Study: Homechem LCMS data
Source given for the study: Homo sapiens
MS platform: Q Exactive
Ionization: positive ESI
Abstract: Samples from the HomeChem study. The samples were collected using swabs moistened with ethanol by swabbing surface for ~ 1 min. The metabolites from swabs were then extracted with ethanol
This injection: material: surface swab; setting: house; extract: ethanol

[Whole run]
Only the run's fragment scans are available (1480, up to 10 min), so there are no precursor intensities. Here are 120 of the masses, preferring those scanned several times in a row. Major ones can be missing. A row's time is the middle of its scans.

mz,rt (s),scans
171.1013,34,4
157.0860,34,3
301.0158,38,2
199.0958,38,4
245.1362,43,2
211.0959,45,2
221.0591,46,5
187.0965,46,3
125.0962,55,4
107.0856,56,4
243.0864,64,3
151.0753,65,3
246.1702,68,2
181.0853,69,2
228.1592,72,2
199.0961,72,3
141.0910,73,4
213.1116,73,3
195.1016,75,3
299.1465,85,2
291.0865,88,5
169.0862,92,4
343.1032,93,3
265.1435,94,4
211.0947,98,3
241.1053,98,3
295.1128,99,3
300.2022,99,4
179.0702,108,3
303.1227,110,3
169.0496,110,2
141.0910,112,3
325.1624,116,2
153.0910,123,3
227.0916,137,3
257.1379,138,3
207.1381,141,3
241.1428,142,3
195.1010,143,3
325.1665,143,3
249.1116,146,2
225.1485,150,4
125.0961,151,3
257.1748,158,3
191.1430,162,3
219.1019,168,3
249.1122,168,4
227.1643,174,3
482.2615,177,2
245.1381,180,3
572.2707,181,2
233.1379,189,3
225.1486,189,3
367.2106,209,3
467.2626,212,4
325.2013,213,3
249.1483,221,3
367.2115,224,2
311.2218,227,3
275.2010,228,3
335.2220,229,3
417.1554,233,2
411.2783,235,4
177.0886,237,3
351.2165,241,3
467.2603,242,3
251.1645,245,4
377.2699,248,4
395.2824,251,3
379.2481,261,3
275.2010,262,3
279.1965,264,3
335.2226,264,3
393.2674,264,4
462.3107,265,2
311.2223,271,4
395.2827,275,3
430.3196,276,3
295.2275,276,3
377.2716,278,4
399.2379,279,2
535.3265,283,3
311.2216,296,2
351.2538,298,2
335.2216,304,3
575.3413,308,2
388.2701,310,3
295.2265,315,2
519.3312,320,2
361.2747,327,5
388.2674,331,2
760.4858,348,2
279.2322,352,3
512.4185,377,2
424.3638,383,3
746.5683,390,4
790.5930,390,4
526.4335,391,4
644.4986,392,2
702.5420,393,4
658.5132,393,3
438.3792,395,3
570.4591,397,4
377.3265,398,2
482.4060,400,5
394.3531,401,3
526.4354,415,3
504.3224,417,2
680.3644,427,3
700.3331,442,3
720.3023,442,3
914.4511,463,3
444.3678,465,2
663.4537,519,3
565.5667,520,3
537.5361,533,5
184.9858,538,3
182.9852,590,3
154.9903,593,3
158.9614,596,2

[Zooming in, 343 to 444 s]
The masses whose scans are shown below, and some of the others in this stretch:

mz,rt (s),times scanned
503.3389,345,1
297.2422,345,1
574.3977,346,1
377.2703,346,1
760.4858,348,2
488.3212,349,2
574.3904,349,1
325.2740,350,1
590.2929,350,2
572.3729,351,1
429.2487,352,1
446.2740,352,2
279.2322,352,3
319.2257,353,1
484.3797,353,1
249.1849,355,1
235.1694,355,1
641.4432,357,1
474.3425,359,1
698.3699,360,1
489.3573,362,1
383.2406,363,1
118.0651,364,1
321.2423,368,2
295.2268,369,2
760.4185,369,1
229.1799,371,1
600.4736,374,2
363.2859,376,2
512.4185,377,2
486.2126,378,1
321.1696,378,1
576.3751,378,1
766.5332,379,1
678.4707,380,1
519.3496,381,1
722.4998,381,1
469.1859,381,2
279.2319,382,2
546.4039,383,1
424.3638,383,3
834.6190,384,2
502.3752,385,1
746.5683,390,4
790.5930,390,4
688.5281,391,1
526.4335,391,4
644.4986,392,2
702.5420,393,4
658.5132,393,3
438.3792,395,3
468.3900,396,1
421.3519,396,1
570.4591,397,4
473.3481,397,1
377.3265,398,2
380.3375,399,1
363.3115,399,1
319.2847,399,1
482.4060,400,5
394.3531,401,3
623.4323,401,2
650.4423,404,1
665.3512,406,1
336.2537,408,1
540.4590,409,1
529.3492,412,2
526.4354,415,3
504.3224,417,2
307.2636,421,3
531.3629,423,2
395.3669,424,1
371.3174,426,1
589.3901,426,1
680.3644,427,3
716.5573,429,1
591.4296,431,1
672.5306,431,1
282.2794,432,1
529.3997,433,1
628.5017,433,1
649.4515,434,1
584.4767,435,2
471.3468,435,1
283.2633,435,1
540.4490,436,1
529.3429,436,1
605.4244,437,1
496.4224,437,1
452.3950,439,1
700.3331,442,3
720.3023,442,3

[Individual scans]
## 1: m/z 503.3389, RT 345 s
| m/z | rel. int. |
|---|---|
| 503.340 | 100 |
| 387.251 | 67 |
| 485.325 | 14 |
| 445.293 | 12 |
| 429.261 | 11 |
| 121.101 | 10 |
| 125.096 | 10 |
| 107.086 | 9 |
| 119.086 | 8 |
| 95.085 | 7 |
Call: Best ion formula, uncertain: C30H47O6+. This scan alone may not settle the call.

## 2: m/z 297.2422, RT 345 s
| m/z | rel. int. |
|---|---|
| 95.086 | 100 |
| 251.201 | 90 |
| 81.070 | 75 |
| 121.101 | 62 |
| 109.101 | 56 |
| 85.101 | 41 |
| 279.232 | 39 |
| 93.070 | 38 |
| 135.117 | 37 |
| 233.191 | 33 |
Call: Tentatively the lipid FA 18:2;O (C18H32O3, [M+H]+). Confidence 0.53.
Peaks: m/z 279.232 C18H31O2+ | m/z 251.201 C16H27O2+ | m/z 233.191 C16H25O+ | m/z 135.117 C10H15+ | m/z 109.101 C8H13+ | m/z 95.086 C7H11+ | m/z 93.070 C7H9+ | m/z 85.101 C6H13+ | m/z 81.070 C6H9+

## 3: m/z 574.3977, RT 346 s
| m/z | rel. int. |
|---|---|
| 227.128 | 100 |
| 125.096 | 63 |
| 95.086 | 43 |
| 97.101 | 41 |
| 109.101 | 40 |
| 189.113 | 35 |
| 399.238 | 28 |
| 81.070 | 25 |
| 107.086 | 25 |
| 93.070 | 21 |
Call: By mass alone: 109.101 C8H13+, 107.086 C8H11+, 97.101 C7H13+, 95.086 C7H11+, 93.070 C7H9+, 81.070 C6H9+. Formula candidates: C30H56NO9+ 0.18. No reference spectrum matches.

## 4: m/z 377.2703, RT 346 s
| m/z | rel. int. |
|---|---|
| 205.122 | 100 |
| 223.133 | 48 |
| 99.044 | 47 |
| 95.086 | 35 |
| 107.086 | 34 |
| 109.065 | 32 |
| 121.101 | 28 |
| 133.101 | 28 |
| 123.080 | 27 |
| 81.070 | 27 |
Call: Best ion formula, uncertain: C23H37O4+. This scan alone may not settle the call. Confidence 0.51.
Peaks: m/z 223.133 C13H19O3+ | m/z 205.122 C13H17O2+ | m/z 133.101 C10H13+ | m/z 123.080 C8H11O+ | m/z 109.065 C7H9O+ | m/z 107.086 C8H11+ | m/z 99.044 C5H7O2+ | m/z 95.086 C7H11+ | m/z 81.070 C6H9+

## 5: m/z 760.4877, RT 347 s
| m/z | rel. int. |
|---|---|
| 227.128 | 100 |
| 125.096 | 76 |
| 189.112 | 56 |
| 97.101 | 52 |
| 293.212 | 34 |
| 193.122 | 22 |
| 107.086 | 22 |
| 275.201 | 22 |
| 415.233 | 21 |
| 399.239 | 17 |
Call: Likely formula C39H66O13 ([M+NH4]+, ion C39H70NO13+). Confidence 0.86.
Peaks: m/z 415.233 C21H35O8+ | m/z 399.239 C21H35O7+ | m/z 293.212 C18H29O3+ | m/z 275.201 C18H27O2+ | m/z 227.128 C12H19O4+ | m/z 193.122 C12H17O2+ | m/z 189.112 C9H17O4+ | m/z 107.086 C8H11+ | m/z 97.101 C7H13+

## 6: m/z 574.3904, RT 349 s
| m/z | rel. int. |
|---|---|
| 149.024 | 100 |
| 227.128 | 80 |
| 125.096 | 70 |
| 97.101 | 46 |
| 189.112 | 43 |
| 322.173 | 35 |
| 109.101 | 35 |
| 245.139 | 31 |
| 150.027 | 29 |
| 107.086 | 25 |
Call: By mass alone: 109.101 C8H13+, 107.086 C8H11+, 97.101 C7H13+. No confident formula. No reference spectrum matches.

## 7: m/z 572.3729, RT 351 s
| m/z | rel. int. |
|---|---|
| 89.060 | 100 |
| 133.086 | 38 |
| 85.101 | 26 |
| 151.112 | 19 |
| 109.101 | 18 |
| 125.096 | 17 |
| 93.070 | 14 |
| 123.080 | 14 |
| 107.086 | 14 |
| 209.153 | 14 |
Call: By mass alone: 151.112 C10H15O+, 133.086 C6H13O3+, 123.080 C8H11O+, 109.101 C8H13+, 107.086 C8H11+, 93.070 C7H9+, 89.060 C4H9O2+, 85.101 C6H13+. Formula candidates: C30H55NO7P+ 0.25. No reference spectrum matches.

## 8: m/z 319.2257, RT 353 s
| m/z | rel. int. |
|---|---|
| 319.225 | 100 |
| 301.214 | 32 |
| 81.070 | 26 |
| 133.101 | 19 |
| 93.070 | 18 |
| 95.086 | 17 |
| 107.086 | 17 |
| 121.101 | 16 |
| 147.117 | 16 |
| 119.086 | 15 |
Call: By mass alone: 147.117 C11H15+, 133.101 C10H13+, 119.086 C9H11+, 107.086 C8H11+, 95.086 C7H11+, 93.070 C7H9+, 81.070 C6H9+. Formula candidates: C18H32NaO3+ 0.10. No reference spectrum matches.

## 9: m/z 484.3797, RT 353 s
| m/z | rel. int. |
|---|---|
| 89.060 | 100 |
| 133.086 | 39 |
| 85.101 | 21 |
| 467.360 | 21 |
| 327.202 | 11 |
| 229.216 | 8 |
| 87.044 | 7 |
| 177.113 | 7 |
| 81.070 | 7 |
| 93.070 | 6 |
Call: By mass alone: 133.086 C6H13O3+, 93.070 C7H9+, 89.060 C4H9O2+, 87.044 C4H7O2+, 85.101 C6H13+, 81.070 C6H9+. No confident formula. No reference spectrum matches.

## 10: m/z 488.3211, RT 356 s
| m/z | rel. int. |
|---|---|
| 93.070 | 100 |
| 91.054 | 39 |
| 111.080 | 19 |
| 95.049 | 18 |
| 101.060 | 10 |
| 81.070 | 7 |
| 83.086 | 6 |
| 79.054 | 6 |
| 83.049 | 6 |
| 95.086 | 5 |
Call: By mass alone: 111.080 C7H11O+, 101.060 C5H9O2+, 95.086 C7H11+, 95.049 C6H7O+, 93.070 C7H9+, 91.054 C7H7+, 83.086 C6H11+, 83.049 C5H7O+, 81.070 C6H9+, 79.054 C6H7+. Formula candidates: C25H46NO8+ 0.47. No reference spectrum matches.

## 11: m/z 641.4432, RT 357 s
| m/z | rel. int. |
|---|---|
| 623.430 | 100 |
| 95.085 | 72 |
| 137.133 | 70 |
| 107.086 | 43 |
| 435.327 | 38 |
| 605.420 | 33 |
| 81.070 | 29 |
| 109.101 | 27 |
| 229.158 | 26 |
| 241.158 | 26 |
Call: Formula candidates: C39H61O7+ 0.82. The first would be C39H60O7 as [M+H]+. If C39H61O7+: assigned ions: 623.430 C39H59O6+, 605.420 C39H57O5+, 435.327 C30H43O2+, 241.158 C17H21O+, 229.158 C16H21O+, 137.133 C10H17+, 109.101 C8H13+, 107.086 C8H11+, 95.085 C7H11+, 81.070 C6H9+. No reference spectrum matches.

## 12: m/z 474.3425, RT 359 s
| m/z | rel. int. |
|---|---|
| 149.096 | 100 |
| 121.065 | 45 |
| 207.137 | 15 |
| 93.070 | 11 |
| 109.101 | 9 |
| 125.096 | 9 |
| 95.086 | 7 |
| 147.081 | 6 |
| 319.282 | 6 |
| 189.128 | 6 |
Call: Formula candidates: C25H48NO7+ 0.82. If C25H48NO7+: fragments: 207.137 C13H19O2+, 189.128 C13H17O+, 149.096 C10H13O+, 147.081 C10H11O+, 121.065 C8H9O+, 109.101 C8H13+, 95.086 C7H11+, 93.070 C7H9+. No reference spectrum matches.

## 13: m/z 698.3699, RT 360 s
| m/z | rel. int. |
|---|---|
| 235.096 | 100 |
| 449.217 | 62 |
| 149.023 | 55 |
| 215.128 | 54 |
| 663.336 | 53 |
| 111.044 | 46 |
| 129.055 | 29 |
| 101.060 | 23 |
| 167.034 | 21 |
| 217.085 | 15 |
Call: By mass alone: 129.055 C6H9O3+, 111.044 C6H7O2+, 101.060 C5H9O2+. No confident formula. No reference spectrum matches.

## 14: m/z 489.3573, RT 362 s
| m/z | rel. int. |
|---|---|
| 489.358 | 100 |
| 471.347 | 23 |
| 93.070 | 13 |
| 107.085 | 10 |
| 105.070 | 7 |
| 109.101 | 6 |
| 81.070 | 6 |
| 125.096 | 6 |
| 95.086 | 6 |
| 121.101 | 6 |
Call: Best ion formula, uncertain: C30H49O5+. This scan alone may not settle the call. Confidence 0.89.
Peaks: m/z 489.358 C30H49O5+ precursor | m/z 471.347 C30H47O4+ | m/z 109.101 C8H13+ | m/z 107.085 C8H11+ | m/z 105.070 C8H9+ | m/z 95.086 C7H11+ | m/z 93.070 C7H9+ | m/z 81.070 C6H9+
Structure candidates, most likely first: 0.05 Pseudodehydrothyrsiferol, C=C(CCC(O)C1(C)CCC(C(C)(C)O)O1)C1CCC2OC(C3(C)CCC(C(C)(C)O)O3)CCC2(C)O1 as [M+H-2H2O]+ | 0.04 CC(C)(O)C1CCC(C)(C2CCC(C)(C3CCC(C4(C)CCC(C5(C)CCC(C(C)(C)O)O5)O4)O3)O2)O1 as [M+H-2H2O]+ | 0.03 C=C(C)C1CCC(C)(C2CCC3(C)OC(C(=C)CCC(O)C4(C)CCC(C(C)(C)O)O4)CCC3O2)O1 as [M+H-H2O]+ | 0.88 not listed

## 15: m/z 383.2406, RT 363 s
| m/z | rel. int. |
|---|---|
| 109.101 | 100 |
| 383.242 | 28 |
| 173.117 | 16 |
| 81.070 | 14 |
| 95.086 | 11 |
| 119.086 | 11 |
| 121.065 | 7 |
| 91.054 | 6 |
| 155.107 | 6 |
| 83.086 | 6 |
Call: By mass alone: 155.107 C9H15O2+, 121.065 C8H9O+, 119.086 C9H11+, 109.101 C8H13+, 95.086 C7H11+, 91.054 C7H7+, 83.086 C6H11+, 81.070 C6H9+. Formula candidates: C19H36NaO6+ 0.11. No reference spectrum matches.

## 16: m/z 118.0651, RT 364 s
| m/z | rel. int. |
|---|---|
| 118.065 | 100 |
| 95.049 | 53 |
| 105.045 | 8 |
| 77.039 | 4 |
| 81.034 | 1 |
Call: Best ion formula, uncertain: C8H8N+.

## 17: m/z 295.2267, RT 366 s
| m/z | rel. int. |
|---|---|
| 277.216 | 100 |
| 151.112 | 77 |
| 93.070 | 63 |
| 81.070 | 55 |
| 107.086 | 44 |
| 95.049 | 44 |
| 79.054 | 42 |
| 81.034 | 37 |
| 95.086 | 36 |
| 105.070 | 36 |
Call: Likely formula C18H30O3 ([M+H]+, ion C18H31O3+). Confidence 0.97.
Peaks: m/z 277.216 C18H29O2+ | m/z 151.112 C10H15O+ | m/z 107.086 C8H11+ | m/z 105.070 C8H9+ | m/z 95.086 C7H11+ | m/z 95.049 C6H7O+ | m/z 93.070 C7H9+ | m/z 81.070 C6H9+ | m/z 81.034 C5H5O+ | m/z 79.054 C6H7+

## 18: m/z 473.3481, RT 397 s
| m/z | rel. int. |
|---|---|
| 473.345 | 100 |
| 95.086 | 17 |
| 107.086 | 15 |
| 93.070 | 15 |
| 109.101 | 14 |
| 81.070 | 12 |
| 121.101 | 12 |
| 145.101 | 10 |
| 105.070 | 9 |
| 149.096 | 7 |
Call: Formula candidates: C26H49O7+ 0.78. The first would be C26H48O7 as [M+H]+. If C26H49O7+: fragments: 149.096 C10H13O+, 145.101 C11H13+, 109.101 C8H13+, 107.086 C8H11+, 105.070 C8H9+, 95.086 C7H11+, 93.070 C7H9+, 81.070 C6H9+. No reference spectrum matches.

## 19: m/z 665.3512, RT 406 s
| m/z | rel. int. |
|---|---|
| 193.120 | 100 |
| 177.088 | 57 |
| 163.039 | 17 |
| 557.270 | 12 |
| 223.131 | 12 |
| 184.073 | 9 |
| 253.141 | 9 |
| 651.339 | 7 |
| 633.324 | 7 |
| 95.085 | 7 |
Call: Likely formula C33H54O12 ([M+Na]+, ion C33H54NaO12+). This ion alone may not settle the call. Confidence 0.81.
Peaks: m/z 633.324 C32H50NaO11+ | m/z 253.141 C12H22NaO4+ | m/z 223.131 C11H20NaO3+ | m/z 193.120 C10H18NaO2+ | m/z 177.088 C9H14NaO2+ | m/z 163.039 C9H7O3+ | m/z 95.085 C7H11+

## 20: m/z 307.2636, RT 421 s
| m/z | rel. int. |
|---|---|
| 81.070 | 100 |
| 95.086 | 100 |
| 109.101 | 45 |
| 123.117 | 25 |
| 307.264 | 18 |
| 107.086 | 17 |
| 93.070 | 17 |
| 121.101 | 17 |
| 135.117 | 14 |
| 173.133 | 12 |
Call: Likely formula C20H34O2 ([M+H]+, ion C20H35O2+). Confidence 0.97. Likely class: Fatty Acyls.
Peaks: m/z 307.264 C20H35O2+ precursor | m/z 135.117 C10H15+ | m/z 123.117 C9H15+ | m/z 109.101 C8H13+ | m/z 107.086 C8H11+ | m/z 95.086 C7H11+ | m/z 93.070 C7H9+ | m/z 81.070 C6H9+

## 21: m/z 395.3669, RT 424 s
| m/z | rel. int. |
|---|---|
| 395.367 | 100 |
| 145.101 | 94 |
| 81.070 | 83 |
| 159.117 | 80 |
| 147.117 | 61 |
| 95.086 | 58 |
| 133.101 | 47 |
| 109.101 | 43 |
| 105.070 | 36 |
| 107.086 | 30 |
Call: Likely formula C29H50O2 ([M+H-2H2O]+, ion C29H47+). Confidence 0.85.
Peaks: m/z 395.367 C29H47+ precursor | m/z 159.117 C12H15+ | m/z 147.117 C11H15+ | m/z 145.101 C11H13+ | m/z 133.101 C10H13+ | m/z 109.101 C8H13+ | m/z 107.086 C8H11+ | m/z 105.070 C8H9+ | m/z 95.086 C7H11+ | m/z 81.070 C6H9+

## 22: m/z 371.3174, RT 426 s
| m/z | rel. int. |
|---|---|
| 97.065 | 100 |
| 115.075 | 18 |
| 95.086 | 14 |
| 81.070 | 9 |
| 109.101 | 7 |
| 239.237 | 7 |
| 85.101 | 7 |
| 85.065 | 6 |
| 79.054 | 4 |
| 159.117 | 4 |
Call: Best ion formula, uncertain: C22H43O4+. This ion alone may not settle the call. Confidence 0.83.
Peaks: m/z 239.237 C16H31O+ | m/z 115.075 C6H11O2+ | m/z 109.101 C8H13+ | m/z 97.065 C6H9O+ | m/z 95.086 C7H11+ | m/z 85.101 C6H13+ | m/z 85.065 C5H9O+ | m/z 81.070 C6H9+ | m/z 79.054 C6H7+

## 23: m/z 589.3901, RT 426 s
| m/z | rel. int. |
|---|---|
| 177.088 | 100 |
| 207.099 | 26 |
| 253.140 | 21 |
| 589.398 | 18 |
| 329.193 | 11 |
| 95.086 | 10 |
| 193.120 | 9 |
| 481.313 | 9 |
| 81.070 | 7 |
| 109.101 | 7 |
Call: By mass alone: 109.101 C8H13+, 95.086 C7H11+, 81.070 C6H9+. No confident formula. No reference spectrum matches.

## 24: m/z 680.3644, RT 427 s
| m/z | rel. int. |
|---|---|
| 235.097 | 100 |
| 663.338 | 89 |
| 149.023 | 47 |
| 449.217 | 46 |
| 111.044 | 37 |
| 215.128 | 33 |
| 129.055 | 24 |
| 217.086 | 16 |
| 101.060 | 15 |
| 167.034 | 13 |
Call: Best ion formula, uncertain: C35H54NO12+. Confidence 0.51.
Peaks: m/z 663.338 C35H51O12+ | m/z 449.217 C24H33O8+ | m/z 235.097 C13H15O4+ | m/z 217.086 C13H13O3+ | m/z 215.128 C11H19O4+ | m/z 167.034 C8H7O4+ | m/z 149.023 C8H5O3+ | m/z 129.055 C6H9O3+ | m/z 111.044 C6H7O2+ | m/z 101.060 C5H9O2+

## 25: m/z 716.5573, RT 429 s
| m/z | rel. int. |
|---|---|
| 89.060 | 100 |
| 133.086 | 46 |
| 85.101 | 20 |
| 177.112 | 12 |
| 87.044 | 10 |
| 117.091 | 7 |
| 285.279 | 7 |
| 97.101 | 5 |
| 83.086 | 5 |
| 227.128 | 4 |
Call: By mass alone: 133.086 C6H13O3+, 97.101 C7H13+, 89.060 C4H9O2+, 87.044 C4H7O2+, 85.101 C6H13+. No confident formula. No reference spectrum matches.

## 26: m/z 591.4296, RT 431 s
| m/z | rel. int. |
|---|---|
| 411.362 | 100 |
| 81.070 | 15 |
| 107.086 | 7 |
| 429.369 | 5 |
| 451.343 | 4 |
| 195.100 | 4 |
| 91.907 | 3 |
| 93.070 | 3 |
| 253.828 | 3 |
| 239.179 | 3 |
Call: Tentatively CCC(CCC(C)C1CCC2C3C(=O)C=C4CC(OC5OC(CO)C(O)C(O)C5O)CCC4(C)C3CCC12C)C(C)C or a related isomer (C35H58O7, [M+H]+). Confidence 0.63.
Peaks: m/z 411.362 C29H47O+ | m/z 107.086 C8H11+ | m/z 81.070 C6H9+

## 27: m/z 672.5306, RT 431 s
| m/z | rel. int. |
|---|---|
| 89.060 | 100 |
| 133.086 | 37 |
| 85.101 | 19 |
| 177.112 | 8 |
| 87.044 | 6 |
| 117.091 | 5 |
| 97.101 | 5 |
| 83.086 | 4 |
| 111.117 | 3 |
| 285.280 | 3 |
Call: By mass alone: 133.086 C6H13O3+, 117.091 C6H13O2+, 89.060 C4H9O2+, 87.044 C4H7O2+, 85.101 C6H13+. No confident formula. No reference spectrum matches.

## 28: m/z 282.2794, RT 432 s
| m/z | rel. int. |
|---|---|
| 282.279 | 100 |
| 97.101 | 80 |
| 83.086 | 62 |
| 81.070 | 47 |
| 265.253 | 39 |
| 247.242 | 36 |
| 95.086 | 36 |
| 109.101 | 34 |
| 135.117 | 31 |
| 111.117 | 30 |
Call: Tentatively the lipid FA 18:1 amide (C18H35NO, [M+H]+). Confidence 0.52.
Peaks: m/z 282.279 C18H36NO+ precursor | m/z 265.253 C18H33O+ | m/z 247.242 C18H31+ | m/z 135.117 C10H15+ | m/z 111.117 C8H15+ | m/z 109.101 C8H13+ | m/z 97.101 C7H13+ | m/z 95.086 C7H11+ | m/z 83.086 C6H11+ | m/z 81.070 C6H9+

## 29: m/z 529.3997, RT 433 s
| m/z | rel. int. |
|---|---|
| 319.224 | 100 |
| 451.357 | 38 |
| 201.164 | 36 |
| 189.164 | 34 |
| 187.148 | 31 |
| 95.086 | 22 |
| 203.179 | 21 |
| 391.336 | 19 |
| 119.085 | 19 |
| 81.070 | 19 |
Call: By mass alone: 119.085 C9H11+, 95.086 C7H11+, 81.070 C6H9+. No confident formula. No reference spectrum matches.

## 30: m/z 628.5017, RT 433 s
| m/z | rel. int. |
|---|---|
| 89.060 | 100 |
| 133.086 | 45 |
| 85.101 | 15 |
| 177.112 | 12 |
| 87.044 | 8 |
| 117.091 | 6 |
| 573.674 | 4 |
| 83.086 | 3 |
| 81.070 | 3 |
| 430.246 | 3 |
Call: Tentatively CCCCCCCCCCCCCCOCCOCCOCCOCCOCCOCCOCCOCCOCCO or a related isomer (C32H66O10, [M+NH4]+). Confidence 0.52.
Peaks: m/z 177.112 C8H17O4+ | m/z 133.086 C6H13O3+ | m/z 117.091 C6H13O2+ | m/z 89.060 C4H9O2+ | m/z 87.044 C4H7O2+ | m/z 85.101 C6H13+

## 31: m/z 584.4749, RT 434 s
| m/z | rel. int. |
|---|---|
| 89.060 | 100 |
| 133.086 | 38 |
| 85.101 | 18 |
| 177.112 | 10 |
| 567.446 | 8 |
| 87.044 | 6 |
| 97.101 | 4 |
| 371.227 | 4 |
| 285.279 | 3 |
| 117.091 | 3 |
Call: Tentatively CCCCCCCCCCCCCCOCCOCCOCCOCCOCCOCCOCCOCCO or a related isomer (C30H62O9, [M+NH4]+). Confidence 0.65.
Peaks: m/z 567.446 C30H63O9+ | m/z 177.112 C8H17O4+ | m/z 133.086 C6H13O3+ | m/z 97.101 C7H13+ | m/z 89.060 C4H9O2+ | m/z 87.044 C4H7O2+ | m/z 85.101 C6H13+

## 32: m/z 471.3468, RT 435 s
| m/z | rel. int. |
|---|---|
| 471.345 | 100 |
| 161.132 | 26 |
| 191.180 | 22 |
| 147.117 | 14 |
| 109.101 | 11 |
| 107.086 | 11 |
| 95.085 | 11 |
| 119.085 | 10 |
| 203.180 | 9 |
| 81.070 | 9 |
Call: Likely formula C30H46O4 ([M+H]+, ion C30H47O4+). Confidence 0.83. Likely class: Prenol lipids.
Peaks: m/z 471.345 C30H47O4+ precursor | m/z 203.180 C15H23+ | m/z 191.180 C14H23+ | m/z 161.132 C12H17+ | m/z 147.117 C11H15+ | m/z 119.085 C9H11+ | m/z 109.101 C8H13+ | m/z 107.086 C8H11+ | m/z 95.085 C7H11+ | m/z 81.070 C6H9+

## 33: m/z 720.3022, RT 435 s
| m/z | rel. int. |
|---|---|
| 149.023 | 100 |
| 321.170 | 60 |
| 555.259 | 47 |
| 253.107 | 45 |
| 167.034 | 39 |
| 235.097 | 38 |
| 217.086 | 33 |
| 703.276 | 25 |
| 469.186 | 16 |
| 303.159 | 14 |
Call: Losses from the precursor: NH3 to 703.276. Formula candidates: C39H46NO12+ 0.61. The first would be C39H42O12 as [M+NH4]+. If C39H46NO12+: peaks explained: 703.276 C39H43O12+, 555.259 C31H39O9+, 469.186 C26H29O8+, 321.170 C18H25O5+, 303.159 C18H23O4+, 253.107 C13H17O5+, 235.097 C13H15O4+, 217.086 C13H13O3+, 167.034 C8H7O4+, 149.023 C8H5O3+. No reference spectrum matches.

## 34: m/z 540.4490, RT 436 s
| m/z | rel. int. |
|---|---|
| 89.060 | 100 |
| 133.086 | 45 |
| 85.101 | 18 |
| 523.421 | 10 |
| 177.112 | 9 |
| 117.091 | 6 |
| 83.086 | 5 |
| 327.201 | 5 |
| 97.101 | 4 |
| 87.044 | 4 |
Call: Tentatively CCCCCCCCCCCCCCOCCOCCOCCOCCOCCOCCOCCO or a related isomer (C28H58O8, [M+NH4]+). Confidence 0.52.
Peaks: m/z 523.421 C28H59O8+ | m/z 327.201 C14H31O8+ | m/z 117.091 C6H13O2+ | m/z 85.101 C6H13+ | m/z 83.086 C6H11+

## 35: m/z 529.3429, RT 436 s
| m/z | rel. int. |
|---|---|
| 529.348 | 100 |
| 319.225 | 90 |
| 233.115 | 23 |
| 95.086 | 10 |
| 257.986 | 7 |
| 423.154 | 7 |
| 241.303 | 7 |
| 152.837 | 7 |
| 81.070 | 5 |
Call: By mass alone: 95.086 C7H11+, 81.070 C6H9+. No confident formula. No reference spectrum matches.

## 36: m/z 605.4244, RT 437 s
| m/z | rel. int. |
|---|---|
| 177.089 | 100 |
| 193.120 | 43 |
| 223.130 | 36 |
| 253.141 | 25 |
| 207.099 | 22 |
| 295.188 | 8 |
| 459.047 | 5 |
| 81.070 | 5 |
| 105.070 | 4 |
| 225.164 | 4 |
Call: Formula candidates: C30H62NaO10+ 0.53. The first would be C30H62O10 as [M+Na]+. If C30H62NaO10+: assigned product ions: 105.070 C8H9+, 81.070 C6H9+. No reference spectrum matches.

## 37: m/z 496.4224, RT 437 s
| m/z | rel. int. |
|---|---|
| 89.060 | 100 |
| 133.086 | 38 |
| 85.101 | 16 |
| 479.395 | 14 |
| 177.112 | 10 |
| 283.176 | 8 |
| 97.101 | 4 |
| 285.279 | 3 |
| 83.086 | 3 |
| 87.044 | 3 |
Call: Likely formula C26H54O7 ([M+NH4]+, ion C26H58NO7+). This scan alone may not settle the call. Confidence 0.79.
Peaks: m/z 479.395 C26H55O7+ | m/z 283.176 C12H27O7+ | m/z 97.101 C7H13+ | m/z 85.101 C6H13+
Structure candidates for C26H54O7 [M+NH4]+, most likely first: 0.25 3,6,9,12,15,18-Hexaoxadotriacontan-1-ol, CCCCCCCCCCCCCCOCCOCCOCCOCCOCCOCCO | 0.05 CCCCCCCCCCCCC(C)OCCOCCOCCOCCOCCOCCO (in silico) | 0.70 not listed

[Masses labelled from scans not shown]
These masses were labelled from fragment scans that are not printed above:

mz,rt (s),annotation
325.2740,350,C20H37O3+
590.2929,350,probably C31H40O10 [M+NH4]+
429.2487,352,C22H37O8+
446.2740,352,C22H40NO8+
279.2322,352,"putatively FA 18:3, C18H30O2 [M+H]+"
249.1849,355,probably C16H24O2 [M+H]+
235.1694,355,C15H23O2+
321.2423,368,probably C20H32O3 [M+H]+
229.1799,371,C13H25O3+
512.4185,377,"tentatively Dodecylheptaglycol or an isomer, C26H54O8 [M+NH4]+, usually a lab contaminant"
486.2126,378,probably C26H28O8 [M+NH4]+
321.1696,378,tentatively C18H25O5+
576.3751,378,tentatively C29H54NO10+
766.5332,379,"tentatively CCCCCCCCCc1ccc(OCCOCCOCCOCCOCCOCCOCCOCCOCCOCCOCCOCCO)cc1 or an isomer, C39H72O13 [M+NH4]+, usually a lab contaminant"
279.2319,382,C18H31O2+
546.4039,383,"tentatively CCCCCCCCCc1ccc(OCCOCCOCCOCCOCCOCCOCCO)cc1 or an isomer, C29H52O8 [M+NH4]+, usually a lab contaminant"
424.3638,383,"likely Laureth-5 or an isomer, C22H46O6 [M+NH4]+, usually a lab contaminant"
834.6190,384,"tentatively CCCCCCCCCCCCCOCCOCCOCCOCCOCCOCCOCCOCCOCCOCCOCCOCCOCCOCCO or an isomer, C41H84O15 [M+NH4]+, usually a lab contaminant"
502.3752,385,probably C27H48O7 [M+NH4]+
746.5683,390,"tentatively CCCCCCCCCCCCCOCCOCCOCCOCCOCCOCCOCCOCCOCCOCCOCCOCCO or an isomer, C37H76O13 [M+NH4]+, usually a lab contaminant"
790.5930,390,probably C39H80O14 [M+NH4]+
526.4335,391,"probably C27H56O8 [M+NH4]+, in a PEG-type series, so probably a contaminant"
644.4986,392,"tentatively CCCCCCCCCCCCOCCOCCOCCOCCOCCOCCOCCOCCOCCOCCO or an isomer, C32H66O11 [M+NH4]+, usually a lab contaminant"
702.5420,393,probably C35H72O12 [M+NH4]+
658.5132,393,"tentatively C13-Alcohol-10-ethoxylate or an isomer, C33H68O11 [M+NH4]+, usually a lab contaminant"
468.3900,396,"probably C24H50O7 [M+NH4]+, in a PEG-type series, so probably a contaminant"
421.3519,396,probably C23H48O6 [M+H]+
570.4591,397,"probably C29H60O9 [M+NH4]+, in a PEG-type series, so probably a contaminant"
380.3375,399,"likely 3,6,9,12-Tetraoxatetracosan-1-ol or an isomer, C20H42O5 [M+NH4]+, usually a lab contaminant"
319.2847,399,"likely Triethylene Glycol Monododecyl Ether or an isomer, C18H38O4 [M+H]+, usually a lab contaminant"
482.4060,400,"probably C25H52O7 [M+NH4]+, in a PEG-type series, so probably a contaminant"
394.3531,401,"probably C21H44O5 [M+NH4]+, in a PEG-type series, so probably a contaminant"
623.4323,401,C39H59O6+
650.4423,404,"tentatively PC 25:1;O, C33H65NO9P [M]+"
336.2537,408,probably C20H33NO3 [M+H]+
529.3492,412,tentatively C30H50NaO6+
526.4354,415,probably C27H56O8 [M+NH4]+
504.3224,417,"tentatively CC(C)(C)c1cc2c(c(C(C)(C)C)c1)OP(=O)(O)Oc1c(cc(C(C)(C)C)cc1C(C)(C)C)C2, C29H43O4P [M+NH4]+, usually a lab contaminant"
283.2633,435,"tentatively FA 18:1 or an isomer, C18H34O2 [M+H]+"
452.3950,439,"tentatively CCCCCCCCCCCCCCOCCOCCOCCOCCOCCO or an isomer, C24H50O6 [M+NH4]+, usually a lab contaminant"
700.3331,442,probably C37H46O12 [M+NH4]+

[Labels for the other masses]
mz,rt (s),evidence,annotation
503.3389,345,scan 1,tentatively C30H47O6+
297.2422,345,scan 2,"tentatively FA 18:2;O, C18H32O3 [M+H]+"
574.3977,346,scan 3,not assigned
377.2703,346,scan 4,tentatively C23H37O4+
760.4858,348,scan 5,probably C39H66O13 [M+NH4]+
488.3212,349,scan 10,not assigned
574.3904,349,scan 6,not assigned
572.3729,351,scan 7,not assigned
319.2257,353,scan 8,not assigned
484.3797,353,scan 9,not assigned
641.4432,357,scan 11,not assigned
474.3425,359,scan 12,not assigned
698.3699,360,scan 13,not assigned
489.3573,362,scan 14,tentatively C30H49O5+
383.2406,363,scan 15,not assigned
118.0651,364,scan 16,tentatively C8H8N+
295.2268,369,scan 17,probably C18H30O3 [M+H]+
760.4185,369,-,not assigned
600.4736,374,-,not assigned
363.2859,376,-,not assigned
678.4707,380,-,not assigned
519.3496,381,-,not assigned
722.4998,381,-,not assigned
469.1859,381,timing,probably [M+H]+ of the molecule that gives 486.2126 (C26H28O8)
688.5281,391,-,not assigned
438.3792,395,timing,probably [M+NH4]+ of the molecule that gives 421.3519 (C23H48O6)
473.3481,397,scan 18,not assigned
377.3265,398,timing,"probably [M+H]+ of the molecule that gives 394.3531 (C21H44O5), in a PEG-type series, so probably a contaminant"
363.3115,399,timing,"probably [M+H]+ of the molecule that gives 380.3375 (likely 3,6,9,12-Tetraoxatetracosan-1-ol or an isomer), usually a lab contaminant"
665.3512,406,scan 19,probably C33H54O12 [M+Na]+
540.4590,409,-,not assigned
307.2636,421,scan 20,probably C20H34O2 [M+H]+
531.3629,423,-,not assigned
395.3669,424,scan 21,probably C29H50O2 [M+H-2H2O]+
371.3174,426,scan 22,tentatively C22H43O4+
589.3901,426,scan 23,not assigned
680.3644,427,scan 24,tentatively C35H54NO12+
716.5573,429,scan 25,not assigned
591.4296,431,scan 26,"tentatively CCC(CCC(C)C1CCC2C3C(=O)C=C4CC(OC5OC(CO)C(O)C(O)C5O)CCC4(C)C3CCC12C)C(C)C or an isomer, C35H58O7 [M+H]+"
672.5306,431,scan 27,not assigned
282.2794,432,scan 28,"tentatively FA 18:1 amide, C18H35NO [M+H]+, usually a lab contaminant"
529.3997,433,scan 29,not assigned
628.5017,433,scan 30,"tentatively CCCCCCCCCCCCCCOCCOCCOCCOCCOCCOCCOCCOCCOCCO or an isomer, C32H66O10 [M+NH4]+, usually a lab contaminant"
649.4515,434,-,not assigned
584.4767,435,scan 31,"tentatively CCCCCCCCCCCCCCOCCOCCOCCOCCOCCOCCOCCOCCO or an isomer, C30H62O9 [M+NH4]+, usually a lab contaminant"
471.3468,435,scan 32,probably C30H46O4 [M+H]+
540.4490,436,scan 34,"tentatively CCCCCCCCCCCCCCOCCOCCOCCOCCOCCOCCOCCO or an isomer, C28H58O8 [M+NH4]+, usually a lab contaminant"
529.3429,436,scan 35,not assigned
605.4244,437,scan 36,not assigned
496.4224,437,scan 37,"probably C26H54O7 [M+NH4]+, in a PEG-type series, so probably a contaminant"
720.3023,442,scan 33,not assigned

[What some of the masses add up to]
- At 378 s, 2 masses probably come from one molecule, C26H28O8: 486.2126 [M+NH4]+ and 469.1859 [M+H]+.
- At 396 s, 2 masses probably come from one molecule, C23H48O6: 421.3519 [M+H]+ and 438.3792 [M+NH4]+.
- At 399 s, 2 masses probably come from one molecule, likely 3,6,9,12-Tetraoxatetracosan-1-ol or an isomer (C20H42O5), usually a lab contaminant: 380.3375 [M+NH4]+ and 363.3115 [M+H]+.
- At 401 s, 2 masses probably come from one molecule, C21H44O5, in a PEG-type series, so probably a contaminant: 394.3531 [M+NH4]+ and 377.3265 [M+H]+.